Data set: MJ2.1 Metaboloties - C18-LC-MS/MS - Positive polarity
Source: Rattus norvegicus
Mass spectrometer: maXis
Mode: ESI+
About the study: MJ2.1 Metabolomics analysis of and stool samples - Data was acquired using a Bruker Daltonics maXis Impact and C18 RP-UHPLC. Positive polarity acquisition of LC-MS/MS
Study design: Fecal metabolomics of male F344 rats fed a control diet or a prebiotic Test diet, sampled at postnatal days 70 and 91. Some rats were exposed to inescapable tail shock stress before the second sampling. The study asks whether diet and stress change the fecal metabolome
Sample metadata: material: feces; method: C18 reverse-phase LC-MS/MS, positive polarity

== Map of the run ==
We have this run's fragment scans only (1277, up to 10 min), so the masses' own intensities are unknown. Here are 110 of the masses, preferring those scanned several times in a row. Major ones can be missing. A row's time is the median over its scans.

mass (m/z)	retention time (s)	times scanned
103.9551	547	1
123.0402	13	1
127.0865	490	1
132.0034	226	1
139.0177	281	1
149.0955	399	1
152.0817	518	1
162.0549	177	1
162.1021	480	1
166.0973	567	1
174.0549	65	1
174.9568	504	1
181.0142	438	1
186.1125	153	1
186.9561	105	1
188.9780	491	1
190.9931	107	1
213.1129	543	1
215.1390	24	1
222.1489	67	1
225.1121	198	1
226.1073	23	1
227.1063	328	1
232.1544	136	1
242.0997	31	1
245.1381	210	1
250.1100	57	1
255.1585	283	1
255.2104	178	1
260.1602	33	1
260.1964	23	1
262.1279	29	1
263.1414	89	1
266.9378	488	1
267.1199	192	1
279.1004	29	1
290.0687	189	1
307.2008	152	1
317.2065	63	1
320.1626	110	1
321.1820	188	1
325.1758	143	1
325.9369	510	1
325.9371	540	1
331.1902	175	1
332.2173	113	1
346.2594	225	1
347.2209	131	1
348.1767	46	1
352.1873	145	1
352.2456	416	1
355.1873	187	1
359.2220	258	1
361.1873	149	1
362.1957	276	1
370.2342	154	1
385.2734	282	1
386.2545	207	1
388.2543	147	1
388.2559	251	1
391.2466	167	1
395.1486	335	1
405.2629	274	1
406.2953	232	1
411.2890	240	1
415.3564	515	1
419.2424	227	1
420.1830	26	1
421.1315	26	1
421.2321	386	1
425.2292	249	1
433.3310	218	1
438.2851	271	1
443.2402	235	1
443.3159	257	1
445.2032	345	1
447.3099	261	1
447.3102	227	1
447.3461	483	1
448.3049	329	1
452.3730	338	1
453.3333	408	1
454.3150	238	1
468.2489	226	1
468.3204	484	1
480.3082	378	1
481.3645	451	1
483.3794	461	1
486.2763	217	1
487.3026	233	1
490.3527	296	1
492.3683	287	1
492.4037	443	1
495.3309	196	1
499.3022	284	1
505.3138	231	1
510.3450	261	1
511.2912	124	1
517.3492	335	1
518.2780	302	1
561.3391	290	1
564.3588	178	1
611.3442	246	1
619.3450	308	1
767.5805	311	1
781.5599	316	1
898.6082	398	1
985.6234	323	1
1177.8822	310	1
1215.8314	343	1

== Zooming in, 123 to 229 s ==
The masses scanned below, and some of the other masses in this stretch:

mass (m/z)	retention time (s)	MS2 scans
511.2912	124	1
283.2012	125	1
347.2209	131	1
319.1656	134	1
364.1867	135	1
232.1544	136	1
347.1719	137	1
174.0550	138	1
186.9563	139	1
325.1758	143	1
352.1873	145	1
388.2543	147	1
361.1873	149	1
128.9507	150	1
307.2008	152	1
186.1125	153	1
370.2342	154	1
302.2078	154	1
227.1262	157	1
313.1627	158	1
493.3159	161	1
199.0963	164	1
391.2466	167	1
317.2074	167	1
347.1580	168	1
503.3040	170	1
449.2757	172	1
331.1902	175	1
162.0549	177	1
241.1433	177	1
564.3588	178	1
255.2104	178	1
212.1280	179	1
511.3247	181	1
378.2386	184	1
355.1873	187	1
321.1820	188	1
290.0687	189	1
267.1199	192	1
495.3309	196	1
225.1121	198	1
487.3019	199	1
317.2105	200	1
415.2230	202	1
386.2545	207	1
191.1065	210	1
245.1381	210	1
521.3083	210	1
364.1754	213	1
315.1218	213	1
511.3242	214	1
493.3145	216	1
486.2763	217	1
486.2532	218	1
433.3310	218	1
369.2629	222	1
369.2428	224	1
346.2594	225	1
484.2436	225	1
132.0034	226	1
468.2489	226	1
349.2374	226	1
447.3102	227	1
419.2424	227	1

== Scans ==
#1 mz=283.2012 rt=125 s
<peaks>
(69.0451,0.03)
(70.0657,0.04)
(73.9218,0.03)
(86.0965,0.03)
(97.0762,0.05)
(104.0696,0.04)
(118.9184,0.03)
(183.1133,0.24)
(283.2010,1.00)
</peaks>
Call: Tentative composition C15H27N2O3+. A better scan would help confirm this. Confidence 0.69.
Peaks: 69.0451 = C3H5N2+; 70.0657 = C4H8N+; 86.0965 = C5H12N+; 97.0762 = C5H9N2+; 104.0696 = C4H10NO2+; 183.1133 = C9H15N2O2+; 283.2010 = C15H27N2O3+ precursor

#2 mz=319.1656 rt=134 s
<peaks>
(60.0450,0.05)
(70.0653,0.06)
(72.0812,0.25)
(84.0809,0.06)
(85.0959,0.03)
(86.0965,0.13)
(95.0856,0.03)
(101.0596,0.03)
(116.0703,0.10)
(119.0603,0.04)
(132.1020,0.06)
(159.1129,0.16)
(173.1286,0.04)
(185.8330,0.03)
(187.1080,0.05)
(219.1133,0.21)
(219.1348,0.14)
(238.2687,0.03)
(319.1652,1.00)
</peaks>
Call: Ranked ion formulas (unconfirmed): C17H23N2O4+, score 0.70. Under C17H23N2O4+: assigned product ions: 219.1348 C9H19N2O4+, 219.1133 C12H15N2O2+, 187.1080 C8H15N2O3+, 173.1286 C8H17N2O2+, 159.1129 C7H15N2O2+, 132.1020 C6H14NO2+, 119.0603 C7H7N2+, 116.0703 C5H10NO2+, 101.0596 C5H9O2+, 95.0856 C7H11+, 86.0965 C5H12N+, 84.0809 C5H10N+, 72.0812 C4H10N+, 70.0653 C4H8N+, 60.0450 C2H6NO+.

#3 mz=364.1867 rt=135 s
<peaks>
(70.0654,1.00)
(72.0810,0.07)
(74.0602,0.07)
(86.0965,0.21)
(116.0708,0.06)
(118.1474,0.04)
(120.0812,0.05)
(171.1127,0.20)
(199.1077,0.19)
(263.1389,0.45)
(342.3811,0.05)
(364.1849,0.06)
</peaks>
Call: [M+H]+ of C18H25N3O5; probably Thr-Pro-Phe, CC(O)C(N)C(=O)N1CCCC1C(=O)NC(Cc1ccccc1)C(=O)O or a near isomer. Confidence 0.73. Class: Polypeptides.
Peaks: 70.0654 = C4H8N+; 72.0810 = C4H10N+; 74.0602 = C3H8NO+; 86.0965 = C5H12N+; 116.0708 = C5H10NO2+; 120.0812 = C8H10N+; 171.1127 = C8H15N2O2+; 199.1077 = C9H15N2O3+; 263.1389 = C14H19N2O3+; 364.1849 = C18H26N3O5+ precursor

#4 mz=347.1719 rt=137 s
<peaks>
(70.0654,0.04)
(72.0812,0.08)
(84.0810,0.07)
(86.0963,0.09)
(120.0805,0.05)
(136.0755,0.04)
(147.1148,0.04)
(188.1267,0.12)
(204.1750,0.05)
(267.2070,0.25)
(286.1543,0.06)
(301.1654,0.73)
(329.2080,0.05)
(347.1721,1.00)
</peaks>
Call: Neutral losses: HPO3 to 267.2070. By mass alone: 136.0755 C8H10NO+, 120.0805 C8H10N+, 86.0963 C5H12N+, 84.0810 C5H10N+, 72.0812 C4H10N+, 70.0654 C4H8N+.

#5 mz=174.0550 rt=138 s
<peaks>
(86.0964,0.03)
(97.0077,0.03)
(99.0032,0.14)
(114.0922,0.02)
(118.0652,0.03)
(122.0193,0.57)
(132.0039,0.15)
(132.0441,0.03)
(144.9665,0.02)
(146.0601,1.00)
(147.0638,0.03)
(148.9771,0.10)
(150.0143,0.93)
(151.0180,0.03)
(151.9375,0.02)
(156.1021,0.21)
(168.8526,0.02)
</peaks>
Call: C10H8NO2+; most likely C10H7NO2 as [M+H]+. No structure assigned. Much of the strong signal is not assigned to this ion.

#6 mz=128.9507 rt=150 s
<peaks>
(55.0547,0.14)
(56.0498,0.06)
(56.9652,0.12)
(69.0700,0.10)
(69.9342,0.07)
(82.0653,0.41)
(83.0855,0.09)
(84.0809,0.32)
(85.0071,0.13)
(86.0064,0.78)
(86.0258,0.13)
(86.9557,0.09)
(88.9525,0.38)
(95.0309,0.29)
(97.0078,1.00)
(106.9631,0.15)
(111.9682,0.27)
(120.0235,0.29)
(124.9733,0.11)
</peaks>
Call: Not annotated.

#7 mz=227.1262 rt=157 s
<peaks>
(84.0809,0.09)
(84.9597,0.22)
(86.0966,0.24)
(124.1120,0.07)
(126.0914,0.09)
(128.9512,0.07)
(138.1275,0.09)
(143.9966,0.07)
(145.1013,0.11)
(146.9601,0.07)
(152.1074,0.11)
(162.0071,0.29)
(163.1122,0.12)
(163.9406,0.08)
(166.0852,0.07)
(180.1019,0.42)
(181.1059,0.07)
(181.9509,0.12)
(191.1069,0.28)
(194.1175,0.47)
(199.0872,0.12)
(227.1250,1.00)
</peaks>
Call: By mass alone: 152.1074 C9H14NO+, 124.1120 C8H14N+, 86.0966 C5H12N+, 84.0809 C5H10N+. Possible markers: 86.0966 (leucine or isoleucine immonium), 84.0809 (lysine or pipecolate immonium).

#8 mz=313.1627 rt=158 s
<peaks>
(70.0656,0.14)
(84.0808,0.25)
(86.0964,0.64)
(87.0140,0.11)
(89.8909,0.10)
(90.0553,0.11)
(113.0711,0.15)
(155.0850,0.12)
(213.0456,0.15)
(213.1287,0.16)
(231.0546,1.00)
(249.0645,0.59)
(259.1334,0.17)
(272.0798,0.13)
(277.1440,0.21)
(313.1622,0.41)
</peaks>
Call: By mass alone: 155.0850 C12H11+, 113.0711 C5H9N2O+, 90.0553 C3H8NO2+, 86.0964 C5H12N+, 84.0808 C5H10N+, 70.0656 C4H8N+. Possible markers: 86.0964 (leucine or isoleucine immonium), 84.0808 (lysine or pipecolate immonium).

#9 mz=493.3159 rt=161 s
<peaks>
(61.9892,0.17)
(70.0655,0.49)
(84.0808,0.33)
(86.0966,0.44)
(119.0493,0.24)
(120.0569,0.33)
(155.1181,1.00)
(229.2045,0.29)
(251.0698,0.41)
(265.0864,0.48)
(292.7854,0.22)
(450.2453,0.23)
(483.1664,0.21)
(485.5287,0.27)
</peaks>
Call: By mass alone: 155.1181 C8H15N2O+, 86.0966 C5H12N+, 84.0808 C5H10N+, 70.0655 C4H8N+. Possible markers: 86.0966 (leucine or isoleucine immonium), 84.0808 (lysine or pipecolate immonium), 70.0655 (proline immonium).

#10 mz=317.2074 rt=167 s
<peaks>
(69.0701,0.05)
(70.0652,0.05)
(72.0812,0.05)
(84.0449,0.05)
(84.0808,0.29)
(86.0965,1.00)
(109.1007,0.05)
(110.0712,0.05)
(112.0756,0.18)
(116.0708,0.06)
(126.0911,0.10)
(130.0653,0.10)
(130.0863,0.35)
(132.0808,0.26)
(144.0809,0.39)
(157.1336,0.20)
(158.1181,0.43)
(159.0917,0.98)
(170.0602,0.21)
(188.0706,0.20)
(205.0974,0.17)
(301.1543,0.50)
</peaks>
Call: C15H29N2O5+; most likely C15H28N2O5 as [M+H]+. No structure assigned. Confidence 0.85. Class: Carboxylic acids and derivatives. A better scan would help confirm this.
Peaks: 69.0701 = C5H9+; 70.0652 = C4H8N+; 72.0812 = C4H10N+; 84.0449 = C4H6NO+; 84.0808 = C5H10N+; 86.0965 = C5H12N+; 109.1007 = C8H13+; 112.0756 = C6H10NO+; 116.0708 = C5H10NO2+; 126.0911 = C7H12NO+; 130.0653 = C9H8N+; 130.0863 = C6H12NO2+; 132.0808 = C9H10N+; 144.0809 = C10H10N+; 157.1336 = C8H17N2O+; 158.1181 = C8H16NO2+; 159.0917 = C10H11N2+; 170.0602 = C11H8NO+

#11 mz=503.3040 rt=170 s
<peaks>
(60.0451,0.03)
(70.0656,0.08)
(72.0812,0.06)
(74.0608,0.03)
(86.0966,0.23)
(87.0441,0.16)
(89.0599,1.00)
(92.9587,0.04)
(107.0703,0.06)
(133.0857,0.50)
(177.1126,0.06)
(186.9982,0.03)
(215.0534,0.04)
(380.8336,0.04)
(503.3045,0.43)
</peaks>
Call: By mass alone: 107.0703 C4H11O3+, 89.0599 C4H9O2+, 87.0441 C4H7O2+, 86.0966 C5H12N+, 72.0812 C4H10N+, 70.0656 C4H8N+. Possible markers: 89.0599 (polyethylene glycol unit), 86.0966 (leucine or isoleucine immonium).

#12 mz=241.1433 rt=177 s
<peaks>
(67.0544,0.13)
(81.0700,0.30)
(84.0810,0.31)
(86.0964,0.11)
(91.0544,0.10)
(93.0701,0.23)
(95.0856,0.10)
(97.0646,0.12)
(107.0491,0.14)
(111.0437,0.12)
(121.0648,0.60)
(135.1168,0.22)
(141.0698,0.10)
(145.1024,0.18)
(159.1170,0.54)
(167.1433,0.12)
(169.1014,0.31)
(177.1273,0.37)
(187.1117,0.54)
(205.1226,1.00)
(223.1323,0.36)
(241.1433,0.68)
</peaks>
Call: Neutral losses: H2O to 223.1323, 2 H2O to 205.1226, 3 H2O to 187.1117, CH2O2 + H2O to 177.1273. By mass alone: 167.1433 C11H19O+, 135.1168 C10H15+, 121.0648 C8H9O+, 107.0491 C7H7O+, 95.0856 C7H11+, 93.0701 C7H9+, 91.0544 C7H7+, 86.0964 C5H12N+, 84.0810 C5H10N+, 81.0700 C6H9+, 67.0544 C5H7+. Possible markers: 84.0810 (lysine or pipecolate immonium).

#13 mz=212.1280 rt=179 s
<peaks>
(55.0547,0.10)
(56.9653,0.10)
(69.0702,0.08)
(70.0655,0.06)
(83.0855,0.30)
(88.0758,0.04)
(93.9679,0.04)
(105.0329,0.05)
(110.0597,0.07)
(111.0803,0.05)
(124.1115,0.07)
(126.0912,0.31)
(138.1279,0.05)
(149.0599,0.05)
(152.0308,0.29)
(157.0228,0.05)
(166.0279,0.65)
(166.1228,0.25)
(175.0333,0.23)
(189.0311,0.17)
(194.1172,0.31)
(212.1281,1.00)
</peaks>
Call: Tentative composition C11H18NO3+. Confidence 0.59.
Peaks: 55.0547 = C4H7+; 69.0702 = C5H9+; 70.0655 = C4H8N+; 83.0855 = C6H11+; 88.0758 = C4H10NO+; 105.0329 = C7H5O+; 110.0597 = C6H8NO+; 111.0803 = C7H11O+; 124.1115 = C8H14N+ (loss of C3H4O3); 126.0912 = C7H12NO+ (loss of C4H6O2); 138.1279 = C9H16N+ (loss of C2H2O3); 149.0599 = C9H9O2+; 166.1228 = C10H16NO+ (loss of CH2O2); 194.1172 = C11H16NO2+ (loss of H2O); 212.1281 = C11H18NO3+ precursor

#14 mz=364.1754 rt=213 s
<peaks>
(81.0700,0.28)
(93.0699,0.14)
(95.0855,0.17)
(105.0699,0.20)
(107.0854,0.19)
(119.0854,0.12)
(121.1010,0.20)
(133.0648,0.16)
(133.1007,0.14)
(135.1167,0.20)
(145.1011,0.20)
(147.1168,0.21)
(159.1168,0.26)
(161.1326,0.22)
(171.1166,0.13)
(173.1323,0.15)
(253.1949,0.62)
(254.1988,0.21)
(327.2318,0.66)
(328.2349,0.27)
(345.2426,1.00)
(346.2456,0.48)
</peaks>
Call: Composition C19H26NO6+; not identified further. A better scan would help confirm this. Much of the strong signal is not assigned to this ion.

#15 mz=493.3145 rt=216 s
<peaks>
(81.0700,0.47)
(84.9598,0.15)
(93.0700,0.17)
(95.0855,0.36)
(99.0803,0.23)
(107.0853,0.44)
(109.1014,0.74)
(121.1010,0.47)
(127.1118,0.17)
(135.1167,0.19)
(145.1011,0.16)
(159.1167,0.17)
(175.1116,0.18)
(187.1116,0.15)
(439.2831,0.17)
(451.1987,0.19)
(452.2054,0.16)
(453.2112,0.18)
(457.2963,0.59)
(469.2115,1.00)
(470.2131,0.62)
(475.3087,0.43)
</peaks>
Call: Neutral losses: 3 H2O to 439.2831. By mass alone: 159.1167 C12H15+, 145.1011 C11H13+, 135.1167 C10H15+, 127.1118 C8H15O+, 121.1010 C9H13+, 109.1014 C8H13+, 107.0853 C8H11+, 99.0803 C6H11O+, 95.0855 C7H11+, 93.0700 C7H9+, 81.0700 C6H9+.

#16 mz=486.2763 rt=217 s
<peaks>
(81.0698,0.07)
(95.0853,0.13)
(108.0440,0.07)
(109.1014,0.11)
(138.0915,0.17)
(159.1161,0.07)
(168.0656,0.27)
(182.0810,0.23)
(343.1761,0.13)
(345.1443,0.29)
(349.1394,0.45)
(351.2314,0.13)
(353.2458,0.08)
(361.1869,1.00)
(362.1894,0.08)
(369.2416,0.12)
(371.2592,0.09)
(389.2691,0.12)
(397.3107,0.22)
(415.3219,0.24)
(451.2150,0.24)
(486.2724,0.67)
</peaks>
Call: By mass alone: 168.0656 C8H10NO3+, 159.1161 C12H15+, 138.0915 C8H12NO+, 109.1014 C8H13+, 95.0853 C7H11+, 81.0698 C6H9+.

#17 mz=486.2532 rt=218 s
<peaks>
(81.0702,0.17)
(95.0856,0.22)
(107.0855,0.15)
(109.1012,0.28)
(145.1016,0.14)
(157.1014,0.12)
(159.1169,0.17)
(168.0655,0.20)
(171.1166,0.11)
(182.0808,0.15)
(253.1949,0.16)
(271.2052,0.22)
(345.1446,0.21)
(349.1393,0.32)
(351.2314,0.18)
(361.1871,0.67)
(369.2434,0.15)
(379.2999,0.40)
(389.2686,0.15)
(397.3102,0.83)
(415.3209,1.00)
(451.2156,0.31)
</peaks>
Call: Neutral losses: H2O + NH3 to 451.2156. By mass alone: 171.1166 C13H15+, 168.0655 C8H10NO3+, 159.1169 C12H15+, 157.1014 C12H13+, 145.1016 C11H13+, 109.1012 C8H13+, 107.0855 C8H11+, 95.0856 C7H11+, 81.0702 C6H9+.

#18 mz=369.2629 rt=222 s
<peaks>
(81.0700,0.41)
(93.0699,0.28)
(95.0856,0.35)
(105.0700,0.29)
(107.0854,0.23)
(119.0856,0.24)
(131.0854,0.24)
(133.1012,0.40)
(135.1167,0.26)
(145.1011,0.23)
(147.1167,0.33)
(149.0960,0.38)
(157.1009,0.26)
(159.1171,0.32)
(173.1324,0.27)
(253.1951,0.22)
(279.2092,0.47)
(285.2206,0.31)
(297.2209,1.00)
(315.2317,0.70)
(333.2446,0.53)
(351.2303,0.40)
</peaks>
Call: C21H37O5+; most likely C21H36O5 as [M+H]+. No structure assigned. Confidence 0.97.
Peaks: 81.0700 = C6H9+; 93.0699 = C7H9+; 95.0856 = C7H11+; 105.0700 = C8H9+; 107.0854 = C8H11+; 119.0856 = C9H11+; 131.0854 = C10H11+; 133.1012 = C10H13+; 135.1167 = C10H15+; 145.1011 = C11H13+; 147.1167 = C11H15+; 149.0960 = C10H13O+; 157.1009 = C12H13+; 159.1171 = C12H15+; 173.1324 = C13H17+; 253.1951 = C19H25+; 285.2206 = C20H29O+; 297.2209 = C21H29O+; 315.2317 = C21H31O2+ (loss of 3 H2O)
Chance of each structure for C21H36O5 [M+H]+: Beta-Cortol, CC12CCC(O)CC1CCC1C2C(O)CC2(C)C1CCC2(O)C(O)CO: 0.17; CC(O)C1CC(O)C2(O)C3CCC4CC(O)CCC4(CO)C3CCC12C: 0.04; other: 0.79

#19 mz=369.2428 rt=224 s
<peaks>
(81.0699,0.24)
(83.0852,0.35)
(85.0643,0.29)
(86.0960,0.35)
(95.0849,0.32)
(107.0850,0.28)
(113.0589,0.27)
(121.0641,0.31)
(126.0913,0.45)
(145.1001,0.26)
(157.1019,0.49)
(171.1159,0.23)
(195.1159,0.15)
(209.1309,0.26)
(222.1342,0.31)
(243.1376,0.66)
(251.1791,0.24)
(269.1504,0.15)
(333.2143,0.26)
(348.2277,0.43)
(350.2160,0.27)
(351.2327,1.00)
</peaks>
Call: Neutral losses: H2O to 351.2327. By mass alone: 157.1019 C12H13+, 126.0913 C7H12NO+, 107.0850 C8H11+, 95.0849 C7H11+, 86.0960 C5H12N+, 83.0852 C6H11+, 81.0699 C6H9+. Possible markers: 86.0960 (leucine or isoleucine immonium).

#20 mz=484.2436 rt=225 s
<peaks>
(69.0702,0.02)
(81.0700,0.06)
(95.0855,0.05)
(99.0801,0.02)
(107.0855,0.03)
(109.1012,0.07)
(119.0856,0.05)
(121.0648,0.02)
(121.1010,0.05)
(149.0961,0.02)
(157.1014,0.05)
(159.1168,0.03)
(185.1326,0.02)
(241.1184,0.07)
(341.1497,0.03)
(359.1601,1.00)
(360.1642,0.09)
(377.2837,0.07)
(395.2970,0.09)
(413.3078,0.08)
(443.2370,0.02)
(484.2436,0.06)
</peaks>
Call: Tentative composition C26H34N3O6+. A better scan would help confirm this. Confidence 0.73.
Peaks: 81.0700 = C6H9+; 95.0855 = C7H11+; 109.1012 = C8H13+; 119.0856 = C9H11+; 121.1010 = C9H13+; 157.1014 = C12H13+; 241.1184 = C11H17N2O4+; 359.1601 = C19H23N2O5+; 484.2436 = C26H34N3O6+ precursor

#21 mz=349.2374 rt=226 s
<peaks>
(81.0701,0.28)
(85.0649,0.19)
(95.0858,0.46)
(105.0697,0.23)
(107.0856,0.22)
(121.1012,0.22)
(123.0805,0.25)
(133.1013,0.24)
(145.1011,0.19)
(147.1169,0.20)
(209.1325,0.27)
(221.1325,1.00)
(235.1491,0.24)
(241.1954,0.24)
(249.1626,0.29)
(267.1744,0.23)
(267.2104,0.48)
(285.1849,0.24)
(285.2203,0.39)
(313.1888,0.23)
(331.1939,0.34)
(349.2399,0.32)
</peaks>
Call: Composition C21H33O4+; not identified further. A better scan would help confirm this. Confidence 0.95.
Peaks: 81.0701 = C6H9+; 85.0649 = C5H9O+; 95.0858 = C7H11+; 105.0697 = C8H9+; 107.0856 = C8H11+; 121.1012 = C9H13+; 123.0805 = C8H11O+; 133.1013 = C10H13+; 145.1011 = C11H13+; 147.1169 = C11H15+; 235.1491 = C18H19+; 241.1954 = C18H25+; 249.1626 = C19H21+; 267.1744 = C19H23O+; 267.2104 = C20H27+; 285.1849 = C19H25O2+; 285.2203 = C20H29O+ (loss of CH2O2 + H2O); 349.2399 = C21H33O4+ precursor
Chance of each structure for C21H32O4 [M+H]+: Alfadolone, CC12CC(=O)C3C(CCC4CC(O)CCC43C)C1CCC2C(=O)CO: 0.24; CC(=O)C1(O)CCC2C3CCC4CC(O)CCC4(C)C3C(=O)CC21C: 0.19; CC(=O)C1CCC2C3CCC4CC(O)C(O)CC4(C)C3C(=O)CC12C: 0.11; CC(=O)C1CCC2C3CC(=O)C4CC(O)C(O)CC4(C)C3CCC12C: 0.08; other: 0.38

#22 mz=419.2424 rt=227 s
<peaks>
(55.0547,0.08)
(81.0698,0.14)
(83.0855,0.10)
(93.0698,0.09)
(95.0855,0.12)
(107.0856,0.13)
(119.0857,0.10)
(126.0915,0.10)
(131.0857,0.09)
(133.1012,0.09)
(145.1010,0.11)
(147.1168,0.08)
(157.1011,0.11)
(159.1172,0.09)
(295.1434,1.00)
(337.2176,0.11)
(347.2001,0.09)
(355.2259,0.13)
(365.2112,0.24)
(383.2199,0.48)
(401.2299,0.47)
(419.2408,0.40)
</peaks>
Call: Composition C24H35O6+; not identified further. A better scan would help confirm this. Confidence 0.95.
Peaks: 55.0547 = C4H7+; 81.0698 = C6H9+; 83.0855 = C6H11+; 93.0698 = C7H9+; 95.0855 = C7H11+; 107.0856 = C8H11+; 119.0857 = C9H11+; 131.0857 = C10H11+; 133.1012 = C10H13+; 145.1010 = C11H13+; 147.1168 = C11H15+; 157.1011 = C12H13+; 159.1172 = C12H15+; 337.2176 = C23H29O2+; 347.2001 = C24H27O2+; 355.2259 = C23H31O3+ (loss of CH2O2 + H2O); 365.2112 = C24H29O3+ (loss of 3 H2O); 383.2199 = C24H31O4+ (loss of 2 H2O); 419.2408 = C24H35O6+ precursor

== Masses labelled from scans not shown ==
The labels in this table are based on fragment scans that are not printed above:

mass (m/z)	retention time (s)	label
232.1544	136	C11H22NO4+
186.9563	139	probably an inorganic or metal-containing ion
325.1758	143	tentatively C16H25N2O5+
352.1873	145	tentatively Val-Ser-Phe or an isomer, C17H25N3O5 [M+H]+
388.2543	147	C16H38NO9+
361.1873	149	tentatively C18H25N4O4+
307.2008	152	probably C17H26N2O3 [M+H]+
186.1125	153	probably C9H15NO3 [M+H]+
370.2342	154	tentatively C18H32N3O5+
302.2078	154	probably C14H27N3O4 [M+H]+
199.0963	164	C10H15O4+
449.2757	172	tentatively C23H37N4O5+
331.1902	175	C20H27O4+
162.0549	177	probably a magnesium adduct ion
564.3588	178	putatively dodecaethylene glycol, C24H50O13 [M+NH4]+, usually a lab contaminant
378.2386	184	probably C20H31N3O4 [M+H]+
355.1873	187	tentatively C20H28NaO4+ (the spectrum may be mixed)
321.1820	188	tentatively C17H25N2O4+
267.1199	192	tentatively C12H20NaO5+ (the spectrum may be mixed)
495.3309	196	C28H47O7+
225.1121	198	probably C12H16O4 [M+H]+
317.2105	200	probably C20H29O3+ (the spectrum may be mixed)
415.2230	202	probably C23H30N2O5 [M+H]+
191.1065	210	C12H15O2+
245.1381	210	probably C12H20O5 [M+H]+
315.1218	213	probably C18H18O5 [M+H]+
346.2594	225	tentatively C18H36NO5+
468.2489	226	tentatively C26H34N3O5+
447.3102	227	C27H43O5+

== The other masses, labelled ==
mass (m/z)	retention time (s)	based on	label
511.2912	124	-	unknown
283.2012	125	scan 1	tentatively C15H27N2O3+
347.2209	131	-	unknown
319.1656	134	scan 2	unknown
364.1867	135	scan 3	likely Thr-Pro-Phe or an isomer, C18H25N3O5 [M+H]+
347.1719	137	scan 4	unknown
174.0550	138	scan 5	probably C10H7NO2 [M+H]+ (the spectrum may be mixed)
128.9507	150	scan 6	unknown
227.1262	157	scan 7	unknown
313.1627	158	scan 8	unknown
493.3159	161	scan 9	unknown
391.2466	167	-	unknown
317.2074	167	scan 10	probably C15H28N2O5 [M+H]+
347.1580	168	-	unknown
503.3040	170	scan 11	unknown
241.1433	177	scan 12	unknown
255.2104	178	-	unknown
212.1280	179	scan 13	tentatively C11H18NO3+
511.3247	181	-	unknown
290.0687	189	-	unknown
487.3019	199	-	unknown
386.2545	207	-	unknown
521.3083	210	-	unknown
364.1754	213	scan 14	probably C19H26NO6+ (the spectrum may be mixed)
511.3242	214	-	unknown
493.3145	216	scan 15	unknown
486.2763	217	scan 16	unknown
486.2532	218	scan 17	unknown
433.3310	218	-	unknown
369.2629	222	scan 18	probably C21H36O5 [M+H]+
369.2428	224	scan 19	unknown
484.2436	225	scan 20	tentatively C26H34N3O6+
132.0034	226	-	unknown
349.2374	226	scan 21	probably C21H33O4+
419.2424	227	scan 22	probably C24H35O6+